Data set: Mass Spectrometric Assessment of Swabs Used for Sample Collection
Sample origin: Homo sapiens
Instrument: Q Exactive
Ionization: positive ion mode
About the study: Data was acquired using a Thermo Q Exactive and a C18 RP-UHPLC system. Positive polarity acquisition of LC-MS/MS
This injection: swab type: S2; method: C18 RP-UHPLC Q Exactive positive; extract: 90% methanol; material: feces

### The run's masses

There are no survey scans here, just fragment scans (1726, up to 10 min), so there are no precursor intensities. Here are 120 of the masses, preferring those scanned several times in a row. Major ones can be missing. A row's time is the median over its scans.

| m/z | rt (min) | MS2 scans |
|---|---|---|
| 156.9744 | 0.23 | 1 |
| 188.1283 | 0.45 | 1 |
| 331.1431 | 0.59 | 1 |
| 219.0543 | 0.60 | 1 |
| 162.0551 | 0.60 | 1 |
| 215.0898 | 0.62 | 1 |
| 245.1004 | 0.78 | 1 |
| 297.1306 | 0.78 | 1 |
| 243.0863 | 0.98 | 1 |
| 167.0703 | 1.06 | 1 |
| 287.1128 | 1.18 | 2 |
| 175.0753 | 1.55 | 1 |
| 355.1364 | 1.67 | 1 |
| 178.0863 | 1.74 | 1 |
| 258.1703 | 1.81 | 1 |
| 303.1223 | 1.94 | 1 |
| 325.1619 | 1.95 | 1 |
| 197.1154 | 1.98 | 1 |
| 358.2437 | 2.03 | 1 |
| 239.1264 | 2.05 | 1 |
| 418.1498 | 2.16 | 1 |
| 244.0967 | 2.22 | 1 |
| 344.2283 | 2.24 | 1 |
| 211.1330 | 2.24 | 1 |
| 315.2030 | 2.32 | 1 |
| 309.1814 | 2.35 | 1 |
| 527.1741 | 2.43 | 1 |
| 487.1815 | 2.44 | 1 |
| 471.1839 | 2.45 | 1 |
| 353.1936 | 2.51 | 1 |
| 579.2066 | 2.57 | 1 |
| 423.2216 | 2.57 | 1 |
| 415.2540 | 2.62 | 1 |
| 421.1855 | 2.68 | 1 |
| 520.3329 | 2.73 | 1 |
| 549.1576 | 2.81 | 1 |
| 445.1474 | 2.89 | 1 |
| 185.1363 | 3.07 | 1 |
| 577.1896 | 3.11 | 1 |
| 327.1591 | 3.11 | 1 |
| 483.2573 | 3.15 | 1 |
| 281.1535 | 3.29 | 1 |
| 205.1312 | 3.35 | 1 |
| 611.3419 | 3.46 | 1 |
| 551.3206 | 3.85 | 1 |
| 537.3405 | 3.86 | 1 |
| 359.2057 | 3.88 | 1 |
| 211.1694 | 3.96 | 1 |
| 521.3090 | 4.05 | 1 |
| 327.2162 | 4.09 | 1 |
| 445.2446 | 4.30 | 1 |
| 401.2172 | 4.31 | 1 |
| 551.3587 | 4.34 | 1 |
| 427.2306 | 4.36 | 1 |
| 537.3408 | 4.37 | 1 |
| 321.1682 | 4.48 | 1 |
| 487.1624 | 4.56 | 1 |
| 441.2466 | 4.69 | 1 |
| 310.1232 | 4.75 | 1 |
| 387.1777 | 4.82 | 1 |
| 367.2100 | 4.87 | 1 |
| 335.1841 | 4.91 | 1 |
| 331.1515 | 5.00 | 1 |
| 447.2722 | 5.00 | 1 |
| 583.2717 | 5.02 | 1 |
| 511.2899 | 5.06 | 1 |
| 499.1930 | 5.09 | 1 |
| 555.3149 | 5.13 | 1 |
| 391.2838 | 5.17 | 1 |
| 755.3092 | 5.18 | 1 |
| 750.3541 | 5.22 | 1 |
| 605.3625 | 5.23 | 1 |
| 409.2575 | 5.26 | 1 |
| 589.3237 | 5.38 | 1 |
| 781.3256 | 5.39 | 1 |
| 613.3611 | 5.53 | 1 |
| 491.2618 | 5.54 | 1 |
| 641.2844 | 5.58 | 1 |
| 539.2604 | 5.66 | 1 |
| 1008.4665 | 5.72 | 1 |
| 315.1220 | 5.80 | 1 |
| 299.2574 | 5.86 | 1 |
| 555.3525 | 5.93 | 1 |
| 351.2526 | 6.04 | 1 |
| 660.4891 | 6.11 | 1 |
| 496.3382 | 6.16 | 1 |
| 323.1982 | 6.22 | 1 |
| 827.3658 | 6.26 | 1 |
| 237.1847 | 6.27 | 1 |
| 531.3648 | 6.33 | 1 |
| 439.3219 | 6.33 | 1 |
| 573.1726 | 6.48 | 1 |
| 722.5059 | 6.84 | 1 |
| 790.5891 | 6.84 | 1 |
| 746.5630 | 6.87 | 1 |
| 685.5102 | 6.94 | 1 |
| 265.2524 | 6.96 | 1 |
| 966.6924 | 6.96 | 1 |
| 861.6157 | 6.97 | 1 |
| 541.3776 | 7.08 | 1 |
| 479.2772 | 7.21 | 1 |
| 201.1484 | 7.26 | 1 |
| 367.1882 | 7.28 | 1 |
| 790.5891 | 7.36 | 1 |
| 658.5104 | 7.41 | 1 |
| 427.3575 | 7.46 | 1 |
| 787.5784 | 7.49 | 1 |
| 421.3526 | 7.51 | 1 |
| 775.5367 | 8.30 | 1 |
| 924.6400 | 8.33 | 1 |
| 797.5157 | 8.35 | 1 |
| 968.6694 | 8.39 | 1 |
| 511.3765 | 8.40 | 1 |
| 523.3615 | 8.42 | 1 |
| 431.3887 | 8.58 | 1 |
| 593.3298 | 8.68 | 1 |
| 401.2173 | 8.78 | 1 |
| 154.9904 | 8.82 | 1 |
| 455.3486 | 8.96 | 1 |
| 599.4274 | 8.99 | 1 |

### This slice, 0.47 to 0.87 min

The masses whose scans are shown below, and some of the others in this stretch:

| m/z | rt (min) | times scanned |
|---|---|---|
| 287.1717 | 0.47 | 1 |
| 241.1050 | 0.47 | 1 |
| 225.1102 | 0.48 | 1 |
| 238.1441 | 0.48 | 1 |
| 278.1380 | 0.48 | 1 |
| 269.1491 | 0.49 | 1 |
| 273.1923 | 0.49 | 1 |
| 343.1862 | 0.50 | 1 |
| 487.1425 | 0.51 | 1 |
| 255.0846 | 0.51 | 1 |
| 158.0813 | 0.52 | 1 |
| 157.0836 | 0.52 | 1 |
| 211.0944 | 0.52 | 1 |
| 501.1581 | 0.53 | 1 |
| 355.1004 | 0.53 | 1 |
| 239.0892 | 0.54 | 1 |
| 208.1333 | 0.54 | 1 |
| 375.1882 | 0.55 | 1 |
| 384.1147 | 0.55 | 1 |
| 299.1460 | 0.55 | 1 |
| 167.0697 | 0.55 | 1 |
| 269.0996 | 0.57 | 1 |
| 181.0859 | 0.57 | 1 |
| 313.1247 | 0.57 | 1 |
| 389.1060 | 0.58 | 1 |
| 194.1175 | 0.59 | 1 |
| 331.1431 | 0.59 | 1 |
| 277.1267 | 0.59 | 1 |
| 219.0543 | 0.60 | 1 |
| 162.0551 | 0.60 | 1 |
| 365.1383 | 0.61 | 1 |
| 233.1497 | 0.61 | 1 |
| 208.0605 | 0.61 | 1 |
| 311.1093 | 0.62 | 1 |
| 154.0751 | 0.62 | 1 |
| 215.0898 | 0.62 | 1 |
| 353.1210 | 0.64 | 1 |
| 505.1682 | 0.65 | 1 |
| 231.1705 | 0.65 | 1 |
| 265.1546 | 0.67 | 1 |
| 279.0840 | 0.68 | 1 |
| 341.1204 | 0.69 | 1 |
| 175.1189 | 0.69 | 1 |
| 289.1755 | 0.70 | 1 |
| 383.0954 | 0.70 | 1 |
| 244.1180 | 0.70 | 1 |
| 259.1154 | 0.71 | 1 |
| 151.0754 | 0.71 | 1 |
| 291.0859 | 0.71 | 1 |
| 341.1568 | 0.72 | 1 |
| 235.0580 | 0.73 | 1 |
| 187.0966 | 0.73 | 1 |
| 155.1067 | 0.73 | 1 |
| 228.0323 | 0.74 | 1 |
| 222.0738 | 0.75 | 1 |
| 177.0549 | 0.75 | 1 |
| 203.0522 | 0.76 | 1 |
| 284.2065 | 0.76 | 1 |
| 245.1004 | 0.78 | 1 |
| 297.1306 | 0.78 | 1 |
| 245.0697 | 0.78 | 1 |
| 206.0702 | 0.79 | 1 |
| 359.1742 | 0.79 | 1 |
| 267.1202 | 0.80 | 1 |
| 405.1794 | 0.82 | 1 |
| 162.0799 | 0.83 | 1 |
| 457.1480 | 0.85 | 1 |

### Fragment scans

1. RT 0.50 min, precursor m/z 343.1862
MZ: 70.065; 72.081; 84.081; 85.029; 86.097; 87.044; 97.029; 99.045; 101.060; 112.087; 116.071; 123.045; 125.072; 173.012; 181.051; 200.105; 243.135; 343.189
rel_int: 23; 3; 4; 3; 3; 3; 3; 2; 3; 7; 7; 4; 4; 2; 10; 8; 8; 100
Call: C16H27N2O6+; most likely C16H26N2O6 as [M+H]+. No structure assigned. This scan alone may not settle the call.
Peaks: m/z 70.065 C4H8N+ | m/z 72.081 C4H10N+ | m/z 84.081 C5H10N+ | m/z 85.029 C4H5O2+ | m/z 86.097 C5H12N+ | m/z 87.044 C4H7O2+ | m/z 97.029 C5H5O2+ | m/z 99.045 C5H7O2+ | m/z 101.060 C5H9O2+ | m/z 116.071 C5H10NO2+ | m/z 123.045 C7H7O2+ | m/z 125.072 C6H9N2O+ | m/z 181.051 C9H9O4+ (C7H18N2O2 lost) | m/z 243.135 C11H19N2O4+ (C5H8O2 lost) | m/z 343.189 precursor

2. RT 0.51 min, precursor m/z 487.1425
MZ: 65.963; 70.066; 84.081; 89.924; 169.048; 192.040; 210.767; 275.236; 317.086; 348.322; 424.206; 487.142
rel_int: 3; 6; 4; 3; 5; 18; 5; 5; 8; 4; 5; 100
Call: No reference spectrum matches. No confident formula. Small ions: 84.081 C5H10N+, 70.066 C4H8N+.

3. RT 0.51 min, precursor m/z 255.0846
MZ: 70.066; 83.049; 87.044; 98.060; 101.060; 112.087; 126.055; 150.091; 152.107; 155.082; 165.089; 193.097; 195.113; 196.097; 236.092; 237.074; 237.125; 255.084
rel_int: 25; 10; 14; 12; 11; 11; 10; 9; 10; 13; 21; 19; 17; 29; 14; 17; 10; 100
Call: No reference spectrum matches. No confident formula. Losses from the precursor: H2O to 237.074. Small ions: 126.055 C6H8NO2+, 112.087 C5H10N3+, 101.060 C5H9O2+, 98.060 C5H8NO+, 87.044 C4H7O2+, 83.049 C5H7O+, 70.066 C4H8N+.

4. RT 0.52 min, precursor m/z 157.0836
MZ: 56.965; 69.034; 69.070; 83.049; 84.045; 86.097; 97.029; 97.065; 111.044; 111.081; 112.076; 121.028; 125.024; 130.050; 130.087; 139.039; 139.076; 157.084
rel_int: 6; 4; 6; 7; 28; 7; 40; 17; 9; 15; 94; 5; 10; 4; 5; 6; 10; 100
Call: Best ion formula, uncertain: C6H14NaO3+. This scan alone may not settle the call. Some main peaks are unassigned, so the spectrum may be mixed.

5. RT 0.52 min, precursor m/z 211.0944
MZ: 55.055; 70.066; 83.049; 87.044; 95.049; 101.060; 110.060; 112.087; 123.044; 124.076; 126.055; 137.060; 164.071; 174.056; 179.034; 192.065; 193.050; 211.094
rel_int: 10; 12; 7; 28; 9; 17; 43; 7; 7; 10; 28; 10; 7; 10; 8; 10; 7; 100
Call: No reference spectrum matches. Formula candidates: C7H11N6O2+ 0.40. Small ions: 112.087 C5H10N3+, 101.060 C5H9O2+, 87.044 C4H7O2+, 83.049 C5H7O+, 70.066 C4H8N+, 55.055 C4H7+.

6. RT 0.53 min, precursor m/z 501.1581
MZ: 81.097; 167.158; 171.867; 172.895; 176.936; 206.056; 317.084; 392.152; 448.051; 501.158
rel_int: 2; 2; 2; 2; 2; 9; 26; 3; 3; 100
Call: Best ion formula, uncertain: C20H30NaO13+.
Peaks: m/z 206.056 C9H11NaO4+• | m/z 317.084 C11H18NaO9+ (C9H12O4 lost) | m/z 501.158 precursor
Structure candidates for C20H30O13 [M+Na]+, most likely first: Kelampayoside A, COc1cc(OC2OC(COC3OCC(O)(CO)C3O)C(O)C(O)C2O)cc(OC)c1OC: 0.28 | COc1cc(OC2OC(COC3OCC(O)C(O)C3O)C(O)C(O)C2O)cc(OC)c1OC: 0.07 | COc1cc(OC2OC(CO)C(O)C(O)C2OC2OCC(O)C(O)C2O)cc(OC)c1OC: 0.04 | none of these: 0.61

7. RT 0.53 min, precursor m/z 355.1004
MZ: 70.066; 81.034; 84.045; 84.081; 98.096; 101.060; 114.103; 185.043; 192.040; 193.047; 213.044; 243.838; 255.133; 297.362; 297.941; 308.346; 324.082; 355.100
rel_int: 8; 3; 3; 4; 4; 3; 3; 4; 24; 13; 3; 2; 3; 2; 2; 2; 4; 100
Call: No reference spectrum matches. No confident formula. Losses from the precursor: C6H10O5 to 193.047. Small ions: 114.103 C5H12N3+, 101.060 C5H9O2+, 98.096 C6H12N+, 84.081 C5H10N+, 84.045 C4H6NO+, 81.034 C5H5O+, 70.066 C4H8N+.

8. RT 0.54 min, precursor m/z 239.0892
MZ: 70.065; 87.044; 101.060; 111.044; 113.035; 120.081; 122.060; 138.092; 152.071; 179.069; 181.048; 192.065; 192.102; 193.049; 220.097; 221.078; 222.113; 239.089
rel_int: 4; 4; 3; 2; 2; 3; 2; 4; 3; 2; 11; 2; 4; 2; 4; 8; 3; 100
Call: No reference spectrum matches. No confident formula. Losses from the precursor: H2O to 221.078, C2H4O2 to 179.069. Small ions: 120.081 C8H10N+, 111.044 C6H7O2+, 101.060 C5H9O2+, 87.044 C4H7O2+, 70.065 C4H8N+.

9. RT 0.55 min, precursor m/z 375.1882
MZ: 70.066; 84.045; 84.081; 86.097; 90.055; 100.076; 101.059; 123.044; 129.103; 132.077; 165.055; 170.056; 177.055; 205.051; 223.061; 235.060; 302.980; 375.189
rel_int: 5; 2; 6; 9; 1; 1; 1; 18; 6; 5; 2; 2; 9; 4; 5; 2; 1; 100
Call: C15H27N4O7+; most likely C15H26N4O7 as [M+H]+. No structure assigned. This scan alone may not settle the call.
Peaks: m/z 70.066 C4H8N+ | m/z 84.045 C4H6NO+ | m/z 84.081 C5H10N+ | m/z 86.097 C5H12N+ | m/z 90.055 C3H8NO2+ | m/z 100.076 C5H10NO+ | m/z 101.059 C5H9O2+ | m/z 123.044 C7H7O2+ | m/z 129.103 C6H13N2O+ | m/z 132.077 C4H10N3O2+ | m/z 165.055 C9H9O3+ | m/z 170.056 C6H8N3O3+ | m/z 177.055 C10H9O3+ | m/z 235.060 C12H11O5+ | m/z 375.189 precursor

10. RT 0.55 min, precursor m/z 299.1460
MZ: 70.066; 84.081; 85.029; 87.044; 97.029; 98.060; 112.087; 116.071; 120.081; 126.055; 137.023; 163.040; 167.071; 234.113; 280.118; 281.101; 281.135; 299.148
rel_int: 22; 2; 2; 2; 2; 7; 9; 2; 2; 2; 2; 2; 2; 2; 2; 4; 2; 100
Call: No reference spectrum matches. Formula candidates: C11H19N6O4+ 0.82. The first would be C11H18N6O4 as [M+H]+. Assuming C11H19N6O4+: fragment formulas: 281.135 C11H17N6O3+, 137.023 C7H5O3+, 126.055 C6H8NO2+, 120.081 C8H10N+, 116.071 C5H10NO2+, 112.087 C5H10N3+, 98.060 C5H8NO+, 97.029 C5H5O2+, 87.044 C4H7O2+, 85.029 C4H5O2+, 84.081 C5H10N+, 70.066 C4H8N+. Losses from the precursor: H2O to 281.135.

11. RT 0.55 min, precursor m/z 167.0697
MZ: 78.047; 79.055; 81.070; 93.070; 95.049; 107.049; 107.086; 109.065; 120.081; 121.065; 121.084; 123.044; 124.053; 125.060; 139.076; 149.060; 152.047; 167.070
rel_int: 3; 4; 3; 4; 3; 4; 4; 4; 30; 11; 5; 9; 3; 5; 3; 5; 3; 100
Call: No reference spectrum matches. No confident formula. Losses from the precursor: H2O to 149.060, C2H2O to 125.060, CH2O2 to 121.065, C2H2O3 to 93.070. Small ions: 125.060 C7H9O2+, 123.044 C7H7O2+, 121.065 C8H9O+, 109.065 C7H9O+, 107.086 C8H11+, 107.049 C7H7O+, 95.049 C6H7O+, 93.070 C7H9+, 81.070 C6H9+, 79.055 C6H7+.

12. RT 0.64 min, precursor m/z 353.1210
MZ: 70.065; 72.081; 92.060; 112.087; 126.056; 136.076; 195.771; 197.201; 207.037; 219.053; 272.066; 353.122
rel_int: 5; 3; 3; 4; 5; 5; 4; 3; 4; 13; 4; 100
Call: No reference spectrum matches. No confident formula. Small ions: 136.076 C8H10NO+, 126.056 C6H8NO2+, 112.087 C5H10N3+, 72.081 C4H10N+, 70.065 C4H8N+.

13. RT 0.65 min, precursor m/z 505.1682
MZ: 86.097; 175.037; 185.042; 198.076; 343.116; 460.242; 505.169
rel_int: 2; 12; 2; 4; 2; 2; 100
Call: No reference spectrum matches. No confident formula. Losses from the precursor: C6H10O5 to 343.116. Small ions: 86.097 C5H12N+.

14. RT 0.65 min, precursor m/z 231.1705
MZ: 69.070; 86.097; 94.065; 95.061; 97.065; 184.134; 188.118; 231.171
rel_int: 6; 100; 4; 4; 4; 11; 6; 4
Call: Tentatively H-Ile-Val-OH, CCC(C)C(N)C(=O)NC(C(=O)O)C(C)C or a related isomer (C11H22N2O3, [M+H]+). Likely class: Carboxylic acids and derivatives.
Peaks: m/z 69.070 C5H9+ (C6H14N2O3 lost) | m/z 86.097 C5H12N+ (C6H11NO3 lost) | m/z 97.065 C6H9O+ (C5H14N2O2 lost) | m/z 184.134 C10H18NO2+ (CH5NO lost) | m/z 231.171 precursor

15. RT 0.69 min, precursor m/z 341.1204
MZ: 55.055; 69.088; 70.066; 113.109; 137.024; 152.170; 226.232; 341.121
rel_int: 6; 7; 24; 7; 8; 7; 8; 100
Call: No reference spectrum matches. No confident formula. Small ions: 70.066 C4H8N+, 55.055 C4H7+.

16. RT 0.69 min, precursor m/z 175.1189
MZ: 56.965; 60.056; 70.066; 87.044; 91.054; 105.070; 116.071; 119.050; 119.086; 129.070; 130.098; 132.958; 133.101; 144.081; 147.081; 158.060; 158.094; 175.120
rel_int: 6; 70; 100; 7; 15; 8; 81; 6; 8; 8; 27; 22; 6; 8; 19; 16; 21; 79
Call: Best ion formula, uncertain: C6H15N4O2+. This spectrum alone may not be enough to confirm it.
Peaks: m/z 70.066 C4H8N+ (C2H7N3O2 lost) | m/z 87.044 C4H7O2+ (C2H8N4 lost) | m/z 116.071 C5H10NO2+ (CH5N3 lost) | m/z 130.098 C5H12N3O+ (CH3NO lost) | m/z 175.120 precursor
Structure candidates for C6H14N4O2 [M+H]+, most likely first: Arginine, NC(N)=NCCCC(N)C(=O)O: 0.51 | none of these: 0.49

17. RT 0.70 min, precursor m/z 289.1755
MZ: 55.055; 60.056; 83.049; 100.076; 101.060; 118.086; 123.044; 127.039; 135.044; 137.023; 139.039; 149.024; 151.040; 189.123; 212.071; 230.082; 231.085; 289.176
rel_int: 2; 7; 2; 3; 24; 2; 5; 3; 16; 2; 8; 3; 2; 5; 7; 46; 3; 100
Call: Best ion formula, uncertain: C13H25N2O5+. This scan alone may not settle the call.

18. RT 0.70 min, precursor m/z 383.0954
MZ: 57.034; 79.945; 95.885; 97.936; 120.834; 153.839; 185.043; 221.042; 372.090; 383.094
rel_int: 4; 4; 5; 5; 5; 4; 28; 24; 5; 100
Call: Best ion formula, uncertain: C15H20NaO10+.
Peaks: m/z 57.034 C3H5O+ | m/z 185.043 C6H10NaO5+ (C9H10O5 lost) | m/z 221.042 C9H10NaO5+ (C6H10O5 lost) | m/z 383.094 precursor
Structure candidates for C15H20O10 [M+Na]+, most likely first: COc1cc(C(=O)OC2C(O)C(O)C(O)C(O)C2O)cc(OC)c1O: 0.13 | Glucosyringic acid, COc1cc(C(=O)O)cc(OC)c1OC1OC(CO)C(O)C(O)C1O: 0.07 | Benzoic acid + 1O, 2MeO, O-Hex, COc1cc(C(=O)OC2OC(CO)C(O)C(O)C2O)cc(OC)c1O: 0.05 | COc1cc(C(=O)O)cc(CO)c1OC1OC(CO)C(O)C(O)C1O: 0.05 | COc1cc(C(=O)OC2OC(CO)C(O)C(O)C2O)cc(O)c1OC: 0.03 | none of these: 0.67

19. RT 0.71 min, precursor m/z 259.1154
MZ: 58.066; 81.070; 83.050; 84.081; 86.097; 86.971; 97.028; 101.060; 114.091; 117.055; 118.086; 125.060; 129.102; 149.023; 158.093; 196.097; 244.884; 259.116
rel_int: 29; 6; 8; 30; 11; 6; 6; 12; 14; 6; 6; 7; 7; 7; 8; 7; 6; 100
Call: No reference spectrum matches. No confident formula. Small ions: 129.102 C6H13N2O+, 118.086 C5H12NO2+, 117.055 C5H9O3+, 114.091 C6H12NO+, 101.060 C5H9O2+, 86.097 C5H12N+, 84.081 C5H10N+, 83.050 C5H7O+, 81.070 C6H9+, 58.066 C3H8N+.

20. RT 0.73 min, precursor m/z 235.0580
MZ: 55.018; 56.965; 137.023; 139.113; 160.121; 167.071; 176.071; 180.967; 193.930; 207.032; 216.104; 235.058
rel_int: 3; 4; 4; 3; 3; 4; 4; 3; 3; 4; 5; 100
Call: Best ion formula, uncertain: C10H12NaO5+. This scan alone may not settle the call.

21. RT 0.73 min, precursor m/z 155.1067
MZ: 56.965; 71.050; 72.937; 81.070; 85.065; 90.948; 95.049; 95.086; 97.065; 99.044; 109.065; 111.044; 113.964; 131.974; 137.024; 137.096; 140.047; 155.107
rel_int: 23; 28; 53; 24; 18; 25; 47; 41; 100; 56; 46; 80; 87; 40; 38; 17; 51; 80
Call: C9H15O2+; most likely C9H14O2 as [M+H]+. No structure assigned.
Peaks: m/z 71.050 C4H7O+ (C5H8O lost) | m/z 81.070 C6H9+ (C3H6O2 lost) | m/z 85.065 C5H9O+ (C4H6O lost) | m/z 95.049 C6H7O+ (C3H8O lost) | m/z 95.086 C7H11+ (C2H4O2 lost) | m/z 97.065 C6H9O+ (C3H6O lost) | m/z 99.044 C5H7O2+ (C4H8 lost) | m/z 109.065 C7H9O+ (C2H6O lost) | m/z 111.044 C6H7O2+ (C3H8 lost) | m/z 137.096 C9H13O+ (H2O lost) | m/z 155.107 precursor

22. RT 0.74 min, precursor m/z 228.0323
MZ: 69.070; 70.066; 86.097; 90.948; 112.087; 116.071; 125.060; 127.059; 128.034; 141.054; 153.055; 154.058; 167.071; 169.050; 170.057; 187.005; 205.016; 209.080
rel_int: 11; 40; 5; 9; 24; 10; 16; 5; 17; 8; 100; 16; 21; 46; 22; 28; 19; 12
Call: Reads as iron adduct ion (FeC8H14NO3+). This scan alone may not settle the call.

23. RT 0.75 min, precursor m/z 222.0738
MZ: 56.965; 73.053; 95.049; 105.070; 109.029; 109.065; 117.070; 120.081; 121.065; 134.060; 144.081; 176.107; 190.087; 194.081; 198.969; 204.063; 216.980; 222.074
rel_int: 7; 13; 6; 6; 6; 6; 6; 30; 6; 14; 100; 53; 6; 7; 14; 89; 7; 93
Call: Best ion formula, uncertain: C9H13NNaO4+. This ion alone may not settle the call.

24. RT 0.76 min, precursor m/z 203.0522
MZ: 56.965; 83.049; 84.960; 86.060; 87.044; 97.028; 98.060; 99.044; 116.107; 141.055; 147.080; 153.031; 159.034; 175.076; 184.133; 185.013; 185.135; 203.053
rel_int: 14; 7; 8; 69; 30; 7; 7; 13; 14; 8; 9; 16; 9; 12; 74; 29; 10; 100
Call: Best ion formula, uncertain: C6H12NaO6+. Some main peaks are unassigned, so the spectrum may be mixed.

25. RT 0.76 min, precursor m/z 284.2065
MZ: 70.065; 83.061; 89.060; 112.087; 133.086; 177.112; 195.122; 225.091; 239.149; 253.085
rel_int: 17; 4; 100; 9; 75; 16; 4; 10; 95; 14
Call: [M+NH4]+ of C12H26O6; best candidate, uncertain: 3,6,9,12,15-Pentaoxaheptadecan-1-ol, CCOCCOCCOCCOCCOCCO. Likely class: Organooxygen compounds.
Peaks: m/z 89.060 C4H9O2+ | m/z 133.086 C6H13O3+ | m/z 239.149 C10H23O6+ (C2H7N lost)
Structure candidates for C12H26O6 [M+NH4]+, most likely first: 3,6,9,12,15-Pentaoxaheptadecan-1-ol, CCOCCOCCOCCOCCOCCO: 0.53 | none of these: 0.47

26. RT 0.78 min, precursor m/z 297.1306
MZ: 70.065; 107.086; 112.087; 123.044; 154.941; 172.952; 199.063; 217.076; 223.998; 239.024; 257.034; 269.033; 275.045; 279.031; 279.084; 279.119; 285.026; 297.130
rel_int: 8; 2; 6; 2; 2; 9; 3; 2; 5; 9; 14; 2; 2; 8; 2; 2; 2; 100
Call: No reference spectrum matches. No confident formula. Small ions: 112.087 C5H10N3+, 107.086 C8H11+, 70.065 C4H8N+.

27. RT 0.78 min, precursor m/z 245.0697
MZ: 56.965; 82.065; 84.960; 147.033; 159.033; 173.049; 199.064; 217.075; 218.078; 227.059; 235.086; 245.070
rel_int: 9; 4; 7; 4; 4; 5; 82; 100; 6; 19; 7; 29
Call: Likely metal adduct ion.

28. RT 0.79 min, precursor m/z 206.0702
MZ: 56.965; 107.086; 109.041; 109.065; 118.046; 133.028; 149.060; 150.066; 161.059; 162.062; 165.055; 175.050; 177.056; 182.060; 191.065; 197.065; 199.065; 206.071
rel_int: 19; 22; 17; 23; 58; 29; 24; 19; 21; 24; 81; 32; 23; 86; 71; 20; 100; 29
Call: Reads as calcium adduct ion (CaC7H15N2ONa+).

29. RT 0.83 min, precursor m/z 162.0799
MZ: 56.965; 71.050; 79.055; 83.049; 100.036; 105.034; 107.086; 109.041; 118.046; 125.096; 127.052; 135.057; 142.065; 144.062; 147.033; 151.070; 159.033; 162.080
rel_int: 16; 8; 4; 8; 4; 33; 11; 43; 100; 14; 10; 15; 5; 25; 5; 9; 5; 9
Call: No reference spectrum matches. No confident formula.

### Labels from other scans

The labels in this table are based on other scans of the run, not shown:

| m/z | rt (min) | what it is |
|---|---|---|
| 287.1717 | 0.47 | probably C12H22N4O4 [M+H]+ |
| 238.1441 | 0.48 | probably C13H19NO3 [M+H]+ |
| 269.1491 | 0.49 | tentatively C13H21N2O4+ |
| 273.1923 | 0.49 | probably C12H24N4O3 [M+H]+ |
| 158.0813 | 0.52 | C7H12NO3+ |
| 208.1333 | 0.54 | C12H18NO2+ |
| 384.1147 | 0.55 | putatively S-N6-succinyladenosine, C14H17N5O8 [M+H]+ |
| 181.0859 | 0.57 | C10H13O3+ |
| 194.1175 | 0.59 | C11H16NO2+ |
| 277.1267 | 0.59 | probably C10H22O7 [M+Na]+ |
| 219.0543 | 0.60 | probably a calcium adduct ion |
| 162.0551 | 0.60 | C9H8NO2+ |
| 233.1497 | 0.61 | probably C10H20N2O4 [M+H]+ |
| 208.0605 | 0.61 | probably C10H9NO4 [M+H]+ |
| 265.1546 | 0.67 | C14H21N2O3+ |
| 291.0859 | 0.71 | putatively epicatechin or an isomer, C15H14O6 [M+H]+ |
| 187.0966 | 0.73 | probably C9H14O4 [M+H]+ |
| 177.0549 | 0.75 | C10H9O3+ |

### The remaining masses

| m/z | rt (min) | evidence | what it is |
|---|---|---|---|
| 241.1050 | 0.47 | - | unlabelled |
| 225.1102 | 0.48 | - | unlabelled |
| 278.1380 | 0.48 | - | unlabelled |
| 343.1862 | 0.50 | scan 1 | probably C16H26N2O6 [M+H]+ |
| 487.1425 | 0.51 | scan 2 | unlabelled |
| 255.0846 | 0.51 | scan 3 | unlabelled |
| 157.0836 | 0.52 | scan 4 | tentatively C6H14NaO3+ (the spectrum may be mixed) |
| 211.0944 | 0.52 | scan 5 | unlabelled |
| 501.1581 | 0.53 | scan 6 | tentatively C20H30NaO13+ |
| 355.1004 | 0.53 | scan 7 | unlabelled |
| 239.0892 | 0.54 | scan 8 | unlabelled |
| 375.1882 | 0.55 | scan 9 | probably C15H26N4O7 [M+H]+ |
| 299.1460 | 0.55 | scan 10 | unlabelled |
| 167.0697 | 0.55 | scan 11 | unlabelled |
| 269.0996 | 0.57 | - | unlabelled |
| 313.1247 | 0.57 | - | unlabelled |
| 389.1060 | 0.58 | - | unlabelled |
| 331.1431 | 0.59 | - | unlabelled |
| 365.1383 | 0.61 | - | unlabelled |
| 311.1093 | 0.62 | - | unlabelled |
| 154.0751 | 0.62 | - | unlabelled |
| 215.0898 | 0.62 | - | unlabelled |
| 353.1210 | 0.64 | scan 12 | unlabelled |
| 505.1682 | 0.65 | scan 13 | unlabelled |
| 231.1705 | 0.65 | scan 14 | tentatively H-Ile-Val-OH or an isomer, C11H22N2O3 [M+H]+ |
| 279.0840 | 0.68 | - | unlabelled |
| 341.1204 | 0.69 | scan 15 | unlabelled |
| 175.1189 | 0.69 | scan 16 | tentatively C6H15N4O2+ |
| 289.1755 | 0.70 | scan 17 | tentatively C13H25N2O5+ |
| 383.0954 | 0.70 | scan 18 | tentatively C15H20NaO10+ |
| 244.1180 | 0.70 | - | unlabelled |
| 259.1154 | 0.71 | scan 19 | unlabelled |
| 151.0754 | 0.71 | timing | probably [M+H-2H2O]+ of the molecule that gives 187.0966 (C9H14O4) |
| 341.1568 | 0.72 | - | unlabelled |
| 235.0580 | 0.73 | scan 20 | tentatively C10H12NaO5+ |
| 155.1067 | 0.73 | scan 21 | probably C9H14O2 [M+H]+ |
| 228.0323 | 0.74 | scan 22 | probably an iron adduct ion |
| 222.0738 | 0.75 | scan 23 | tentatively C9H13NNaO4+ |
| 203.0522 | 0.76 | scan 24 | tentatively C6H12NaO6+ (the spectrum may be mixed) |
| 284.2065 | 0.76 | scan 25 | tentatively 3,6,9,12,15-Pentaoxaheptadecan-1-ol, C12H26O6 [M+NH4]+, usually a lab contaminant |
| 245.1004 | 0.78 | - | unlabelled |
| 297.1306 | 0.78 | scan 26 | unlabelled |
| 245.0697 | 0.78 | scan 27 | probably a metal adduct ion |
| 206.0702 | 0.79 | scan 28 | probably a calcium adduct ion |
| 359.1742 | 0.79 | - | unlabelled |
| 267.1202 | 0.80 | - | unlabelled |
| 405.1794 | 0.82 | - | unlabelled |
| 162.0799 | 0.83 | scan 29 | unlabelled |
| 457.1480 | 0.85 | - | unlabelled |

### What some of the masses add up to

- At 0.73 min, 2 masses probably come from one molecule, C9H14O4: 187.0966 [M+H]+ and 151.0754 [M+H-2H2O]+.